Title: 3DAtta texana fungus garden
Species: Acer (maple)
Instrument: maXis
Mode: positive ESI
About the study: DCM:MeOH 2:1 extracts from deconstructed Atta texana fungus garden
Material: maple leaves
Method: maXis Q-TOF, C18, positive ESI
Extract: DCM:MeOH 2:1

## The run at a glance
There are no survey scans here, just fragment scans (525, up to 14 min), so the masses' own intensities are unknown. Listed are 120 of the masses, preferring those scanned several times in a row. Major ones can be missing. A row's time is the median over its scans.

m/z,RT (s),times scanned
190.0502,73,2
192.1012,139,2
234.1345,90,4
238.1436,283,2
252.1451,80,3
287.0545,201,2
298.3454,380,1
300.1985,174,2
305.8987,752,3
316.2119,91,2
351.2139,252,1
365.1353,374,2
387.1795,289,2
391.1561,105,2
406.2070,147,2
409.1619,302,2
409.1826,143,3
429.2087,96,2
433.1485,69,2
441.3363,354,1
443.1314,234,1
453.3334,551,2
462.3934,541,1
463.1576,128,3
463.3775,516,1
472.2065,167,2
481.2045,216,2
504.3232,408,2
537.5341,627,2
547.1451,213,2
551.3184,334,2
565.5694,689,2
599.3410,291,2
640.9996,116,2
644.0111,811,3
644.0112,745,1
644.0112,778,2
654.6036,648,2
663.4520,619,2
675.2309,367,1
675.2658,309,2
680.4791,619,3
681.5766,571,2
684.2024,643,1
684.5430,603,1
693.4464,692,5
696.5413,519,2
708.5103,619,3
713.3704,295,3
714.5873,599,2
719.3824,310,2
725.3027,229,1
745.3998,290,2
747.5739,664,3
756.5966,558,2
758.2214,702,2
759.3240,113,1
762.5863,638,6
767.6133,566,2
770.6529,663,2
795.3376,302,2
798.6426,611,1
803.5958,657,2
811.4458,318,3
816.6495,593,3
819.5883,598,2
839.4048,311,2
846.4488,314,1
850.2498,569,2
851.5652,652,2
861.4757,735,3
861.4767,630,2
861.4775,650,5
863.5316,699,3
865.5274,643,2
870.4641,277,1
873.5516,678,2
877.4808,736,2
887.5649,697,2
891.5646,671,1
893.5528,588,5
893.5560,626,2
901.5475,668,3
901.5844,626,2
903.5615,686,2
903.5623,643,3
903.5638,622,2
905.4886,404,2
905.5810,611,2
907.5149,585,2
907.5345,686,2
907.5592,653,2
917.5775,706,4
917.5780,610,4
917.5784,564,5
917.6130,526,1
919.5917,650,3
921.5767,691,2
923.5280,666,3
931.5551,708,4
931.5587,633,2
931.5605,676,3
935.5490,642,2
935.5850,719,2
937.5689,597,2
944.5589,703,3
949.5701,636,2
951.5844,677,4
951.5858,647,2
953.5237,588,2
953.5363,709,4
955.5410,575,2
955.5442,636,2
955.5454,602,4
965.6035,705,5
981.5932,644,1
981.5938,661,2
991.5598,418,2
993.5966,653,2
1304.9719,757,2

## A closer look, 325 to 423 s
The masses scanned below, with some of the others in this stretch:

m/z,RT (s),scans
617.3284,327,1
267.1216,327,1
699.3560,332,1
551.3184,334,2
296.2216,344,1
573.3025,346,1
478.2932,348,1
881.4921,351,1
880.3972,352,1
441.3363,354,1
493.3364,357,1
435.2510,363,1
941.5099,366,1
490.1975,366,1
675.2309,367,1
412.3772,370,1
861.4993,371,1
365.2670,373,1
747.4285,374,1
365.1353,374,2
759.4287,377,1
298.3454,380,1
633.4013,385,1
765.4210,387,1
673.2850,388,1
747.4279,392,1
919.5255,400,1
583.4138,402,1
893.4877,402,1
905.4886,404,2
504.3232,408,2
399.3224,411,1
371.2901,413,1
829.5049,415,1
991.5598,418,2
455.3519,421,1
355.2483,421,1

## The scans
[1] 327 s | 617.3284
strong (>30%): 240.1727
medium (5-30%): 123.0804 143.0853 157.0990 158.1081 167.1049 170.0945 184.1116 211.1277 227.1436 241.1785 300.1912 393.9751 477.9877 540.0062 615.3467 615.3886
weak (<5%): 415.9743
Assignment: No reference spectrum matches. Tentative formulas, best first: C32H50NaO10+, score 0.08. Low-mass fragments fit 143.0853 C11H11+.

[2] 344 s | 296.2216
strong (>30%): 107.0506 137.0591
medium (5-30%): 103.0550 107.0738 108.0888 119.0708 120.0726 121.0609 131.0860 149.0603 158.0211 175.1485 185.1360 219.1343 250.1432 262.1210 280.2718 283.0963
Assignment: Composition C17H30NO3+; not identified further.

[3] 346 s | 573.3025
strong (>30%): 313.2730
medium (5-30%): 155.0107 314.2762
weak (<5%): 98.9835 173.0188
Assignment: Probably LPI 16:0, C25H49O12P, as [M+H]+.
Fragment ions:
155.0107 = C3H8O5P+
313.2730 = C19H37O3+

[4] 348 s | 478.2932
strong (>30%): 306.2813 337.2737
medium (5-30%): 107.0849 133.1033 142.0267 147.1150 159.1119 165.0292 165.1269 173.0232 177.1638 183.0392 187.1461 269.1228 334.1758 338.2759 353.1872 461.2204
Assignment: Lipid: LPE 18:2 (C23H44NO7P, [M+H]+).
Fragment ions:
107.0849 = C8H11+
142.0267 = C2H9NO4P+
165.1269 = C11H17O+
177.1638 = C13H21+
334.1758 = C15H29NO5P+ (C8H16O2 lost)
337.2737 = C21H37O3+ (C2H8NO4P lost)

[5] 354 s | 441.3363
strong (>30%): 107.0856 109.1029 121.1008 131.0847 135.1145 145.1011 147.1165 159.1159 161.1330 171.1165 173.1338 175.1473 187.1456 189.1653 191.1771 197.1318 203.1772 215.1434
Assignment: Tentative composition C29H45O3+.
Fragment ions:
107.0856 = C8H11+
121.1008 = C9H13+
131.0847 = C10H11+
145.1011 = C11H13+
147.1165 = C11H15+
159.1159 = C12H15+
161.1330 = C12H17+
171.1165 = C13H15+
175.1473 = C13H19+
197.1318 = C15H17+
215.1434 = C15H19O+

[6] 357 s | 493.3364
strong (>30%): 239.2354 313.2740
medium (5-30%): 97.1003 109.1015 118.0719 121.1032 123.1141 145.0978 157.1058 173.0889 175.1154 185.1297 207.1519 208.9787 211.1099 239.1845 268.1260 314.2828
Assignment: Likely formula C25H48O9 ([M+H]+, ion C25H49O9+).
Fragment ions:
97.1003 = C7H13+
109.1015 = C8H13+
239.2354 = C16H31O+
313.2740 = C19H37O3+ (C6H12O6 lost)

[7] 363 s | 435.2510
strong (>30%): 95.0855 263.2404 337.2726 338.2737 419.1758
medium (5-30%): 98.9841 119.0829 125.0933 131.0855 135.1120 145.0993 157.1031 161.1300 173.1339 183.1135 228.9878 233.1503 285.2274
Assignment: Probably LPA 18:2, C21H39O7P, as [M+H]+.

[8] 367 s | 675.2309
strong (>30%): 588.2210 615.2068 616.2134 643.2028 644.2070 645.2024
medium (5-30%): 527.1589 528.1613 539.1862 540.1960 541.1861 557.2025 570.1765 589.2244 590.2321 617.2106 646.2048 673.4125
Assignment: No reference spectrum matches. No confident formula. Mass differences fit CH4O to 643.2028, C2H4O2 to 615.2068.

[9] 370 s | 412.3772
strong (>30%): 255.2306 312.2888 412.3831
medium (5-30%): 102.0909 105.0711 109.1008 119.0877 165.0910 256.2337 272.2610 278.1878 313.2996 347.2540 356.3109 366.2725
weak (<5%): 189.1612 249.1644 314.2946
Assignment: Tentative composition C25H50NO3+.
Fragment ions:
102.0909 = C5H12NO+
109.1008 = C8H13+
165.0910 = C10H13O2+
255.2306 = C16H31O2+ (C9H19NO lost)
312.2888 = C19H38NO2+ (C6H12O lost)

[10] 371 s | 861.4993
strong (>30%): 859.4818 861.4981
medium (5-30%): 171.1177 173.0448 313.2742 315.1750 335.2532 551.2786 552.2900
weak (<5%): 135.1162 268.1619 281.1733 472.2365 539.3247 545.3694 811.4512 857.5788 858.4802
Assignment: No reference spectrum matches. No confident formula. Low-mass fragments fit 171.1177 C13H15+, 135.1162 C10H15+.

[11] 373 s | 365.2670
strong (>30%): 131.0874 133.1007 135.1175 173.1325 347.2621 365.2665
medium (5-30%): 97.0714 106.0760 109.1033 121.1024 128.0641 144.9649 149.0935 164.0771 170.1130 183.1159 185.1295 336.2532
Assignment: Tentative composition C22H37O4+. A better scan would help confirm this.

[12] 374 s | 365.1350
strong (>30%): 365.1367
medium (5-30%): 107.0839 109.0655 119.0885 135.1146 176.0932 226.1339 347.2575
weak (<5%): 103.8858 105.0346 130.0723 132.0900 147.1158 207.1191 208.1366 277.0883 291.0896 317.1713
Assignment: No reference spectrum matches. No confident formula. Low-mass fragments fit 147.1158 C11H15+, 109.0655 C7H9O+.

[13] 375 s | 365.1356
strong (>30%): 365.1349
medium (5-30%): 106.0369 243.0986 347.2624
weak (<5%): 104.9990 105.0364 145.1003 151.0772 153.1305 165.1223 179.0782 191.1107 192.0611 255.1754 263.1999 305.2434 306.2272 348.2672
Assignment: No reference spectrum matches. No confident formula. Low-mass fragments fit 165.1223 C6H17N2O3+, 145.1003 C11H13+.

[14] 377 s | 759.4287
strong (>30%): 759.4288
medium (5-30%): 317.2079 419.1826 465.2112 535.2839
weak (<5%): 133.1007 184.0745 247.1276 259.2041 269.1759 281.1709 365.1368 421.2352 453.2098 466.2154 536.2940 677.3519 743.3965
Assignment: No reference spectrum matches. No confident formula. Low-mass fragments fit 133.1007 C10H13+.

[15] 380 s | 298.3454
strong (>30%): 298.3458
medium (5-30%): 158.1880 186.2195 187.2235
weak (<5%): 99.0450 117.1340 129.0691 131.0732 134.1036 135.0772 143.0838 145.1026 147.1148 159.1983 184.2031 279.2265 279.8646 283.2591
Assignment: Tentative composition C20H44N+. A better scan would help confirm this.

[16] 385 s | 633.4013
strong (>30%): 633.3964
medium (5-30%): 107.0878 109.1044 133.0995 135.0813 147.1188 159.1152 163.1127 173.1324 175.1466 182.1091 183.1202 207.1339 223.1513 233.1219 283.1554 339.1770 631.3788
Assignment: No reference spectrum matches. No confident formula. Low-mass fragments fit 173.1324 C13H17+, 135.0813 C9H11O+.

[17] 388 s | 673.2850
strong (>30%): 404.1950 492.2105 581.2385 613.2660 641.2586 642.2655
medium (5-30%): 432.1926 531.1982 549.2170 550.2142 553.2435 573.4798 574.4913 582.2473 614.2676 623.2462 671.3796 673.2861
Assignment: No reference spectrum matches. No confident formula. Mass differences fit CH4O to 641.2586, C2H4O2 to 613.2660.

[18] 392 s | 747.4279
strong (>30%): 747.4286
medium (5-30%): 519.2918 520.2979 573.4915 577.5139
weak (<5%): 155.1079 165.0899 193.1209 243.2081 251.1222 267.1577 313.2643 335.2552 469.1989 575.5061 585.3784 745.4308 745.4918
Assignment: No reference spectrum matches. No confident formula.

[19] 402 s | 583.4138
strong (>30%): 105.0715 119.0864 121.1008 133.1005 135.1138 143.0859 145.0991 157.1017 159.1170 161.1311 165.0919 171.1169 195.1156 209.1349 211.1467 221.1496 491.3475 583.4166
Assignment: Likely formula C40H54O3 ([M+H]+, ion C40H55O3+).

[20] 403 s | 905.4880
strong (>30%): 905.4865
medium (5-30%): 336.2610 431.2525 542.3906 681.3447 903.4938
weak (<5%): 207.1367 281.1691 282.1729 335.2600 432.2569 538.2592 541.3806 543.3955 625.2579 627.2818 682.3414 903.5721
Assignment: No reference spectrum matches. No confident formula.

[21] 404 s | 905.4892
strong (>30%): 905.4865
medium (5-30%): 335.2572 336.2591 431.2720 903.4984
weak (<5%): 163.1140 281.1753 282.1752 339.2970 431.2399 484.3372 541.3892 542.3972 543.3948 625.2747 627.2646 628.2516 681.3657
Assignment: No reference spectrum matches. No confident formula.

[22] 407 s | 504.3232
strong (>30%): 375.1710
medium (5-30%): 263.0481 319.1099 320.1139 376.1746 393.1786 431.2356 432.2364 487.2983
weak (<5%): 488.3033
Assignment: Tentatively CC(C)(C)c1cc2c(c(C(C)(C)C)c1)OP(=O)(O)Oc1c(cc(C(C)(C)C)cc1C(C)(C)C)C2 (C29H43O4P, [M+NH4]+).
Fragment ions:
319.1099 = C17H20O4P+ (C12H27N lost)
375.1710 = C21H28O4P+ (C8H19N lost)
431.2356 = C25H36O4P+ (C4H11N lost)
487.2983 = C29H44O4P+ (NH3 lost)
Chance of each structure for C29H43O4P [M+NH4]+:
CC(C)(C)c1cc2c(c(C(C)(C)C)c1)OP(=O)(O)Oc1c(cc(C(C)(C)C)cc1C(C)(C)C)C2 (61%)
other (39%)

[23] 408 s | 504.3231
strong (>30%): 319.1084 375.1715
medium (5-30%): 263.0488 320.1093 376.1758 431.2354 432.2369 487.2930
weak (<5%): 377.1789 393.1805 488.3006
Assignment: Tentative composition C29H47NO4P+. This ion alone may not settle the call.
Fragment ions:
319.1084 = C17H20O4P+ (C12H27N lost)
375.1715 = C21H28O4P+ (C8H19N lost)
431.2354 = C25H36O4P+ (C4H11N lost)

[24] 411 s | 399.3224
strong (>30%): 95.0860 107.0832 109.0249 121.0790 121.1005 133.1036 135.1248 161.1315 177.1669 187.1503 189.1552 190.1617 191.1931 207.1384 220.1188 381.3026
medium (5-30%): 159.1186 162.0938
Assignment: Tentative composition C27H43O2+. A better scan would help confirm this.

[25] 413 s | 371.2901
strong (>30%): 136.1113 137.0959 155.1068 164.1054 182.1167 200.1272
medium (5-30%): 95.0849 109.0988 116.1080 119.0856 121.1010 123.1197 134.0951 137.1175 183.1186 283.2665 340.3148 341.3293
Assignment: Composition C20H39N2O4+; not identified further. Class: Fatty Acyls.
Fragment ions:
95.0849 = C7H11+
119.0856 = C9H11+
121.1010 = C9H13+
136.1113 = C9H14N+
137.0959 = C9H13O+
155.1068 = C9H15O2+
182.1167 = C10H16NO2+ (C10H23NO2 lost)
200.1272 = C10H18NO3+ (C10H21NO lost)

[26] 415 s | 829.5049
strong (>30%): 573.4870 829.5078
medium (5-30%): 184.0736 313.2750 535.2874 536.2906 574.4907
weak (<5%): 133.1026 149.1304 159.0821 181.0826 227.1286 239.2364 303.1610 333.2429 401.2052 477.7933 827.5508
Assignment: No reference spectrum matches. No confident formula.

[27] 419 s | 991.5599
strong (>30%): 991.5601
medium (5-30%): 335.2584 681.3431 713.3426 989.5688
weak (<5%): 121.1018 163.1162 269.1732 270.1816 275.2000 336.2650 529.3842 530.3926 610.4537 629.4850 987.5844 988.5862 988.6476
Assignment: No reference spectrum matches. No confident formula. Low-mass fragments fit 121.1018 C9H13+.

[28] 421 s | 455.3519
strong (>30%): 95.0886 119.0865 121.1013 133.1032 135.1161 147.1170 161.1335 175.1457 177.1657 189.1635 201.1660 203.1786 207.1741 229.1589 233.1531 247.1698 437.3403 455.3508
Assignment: Composition C30H47O3+; not identified further.
Fragment ions:
121.1013 = C9H13+
135.1161 = C10H15+
147.1170 = C11H15+
189.1635 = C14H21+
203.1786 = C15H23+
207.1741 = C14H23O+
229.1589 = C16H21O+
233.1531 = C15H21O2+
247.1698 = C16H23O2+
437.3403 = C30H45O2+ (H2O lost)
455.3508 = C30H47O3+ (precursor)
Chance of each structure for C30H46O3 [M+H]+:
3-Hydroxy-11-ursen-28,13-olide, CC1CCC23CCC4(C)C5(C)CCC6C(C)(C)C(O)CCC6(C)C5C=CC4(OC2=O)C3C1C (8%)
Abruslactone A, CC12CC(OC1=O)C1(C)CCC3(C)C(=CCC4C5(C)CCC(O)C(C)(C)C5CCC43C)C1C2 (3%)
other (89%)

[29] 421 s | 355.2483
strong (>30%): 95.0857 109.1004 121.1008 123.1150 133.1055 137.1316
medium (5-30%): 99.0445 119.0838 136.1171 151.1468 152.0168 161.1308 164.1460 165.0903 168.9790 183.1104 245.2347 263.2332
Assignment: Tentative composition C20H35O5+.

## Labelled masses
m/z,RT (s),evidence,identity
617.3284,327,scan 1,unlabelled
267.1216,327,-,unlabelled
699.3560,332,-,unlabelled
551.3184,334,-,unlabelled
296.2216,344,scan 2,probably C17H30NO3+
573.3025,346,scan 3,"likely LPI 16:0, C25H49O12P [M+H]+"
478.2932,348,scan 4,"LPE 18:2, C23H44NO7P [M+H]+"
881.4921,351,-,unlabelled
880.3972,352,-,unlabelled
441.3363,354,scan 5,tentatively C29H45O3+
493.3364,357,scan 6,probably C25H48O9 [M+H]+
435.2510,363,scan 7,"likely LPA 18:2, C21H39O7P [M+H]+"
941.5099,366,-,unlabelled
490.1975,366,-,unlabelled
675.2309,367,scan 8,unlabelled
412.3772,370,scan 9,tentatively C25H50NO3+
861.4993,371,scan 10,unlabelled
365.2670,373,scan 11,tentatively C22H37O4+
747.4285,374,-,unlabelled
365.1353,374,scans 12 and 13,unlabelled
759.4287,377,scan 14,unlabelled
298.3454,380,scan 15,tentatively C20H44N+
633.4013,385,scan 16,unlabelled
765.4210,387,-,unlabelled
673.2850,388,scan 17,unlabelled
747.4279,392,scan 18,unlabelled
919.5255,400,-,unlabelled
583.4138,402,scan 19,probably C40H54O3 [M+H]+
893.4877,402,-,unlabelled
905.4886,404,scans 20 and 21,unlabelled
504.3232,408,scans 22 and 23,"tentatively CC(C)(C)c1cc2c(c(C(C)(C)C)c1)OP(=O)(O)Oc1c(cc(C(C)(C)C)cc1C(C)(C)C)C2, C29H43O4P [M+NH4]+, usually a lab contaminant"
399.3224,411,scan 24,tentatively C27H43O2+
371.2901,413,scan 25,C20H39N2O4+
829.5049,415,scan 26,unlabelled
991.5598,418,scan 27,unlabelled
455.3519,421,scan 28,C30H47O3+
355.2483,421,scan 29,tentatively C20H35O5+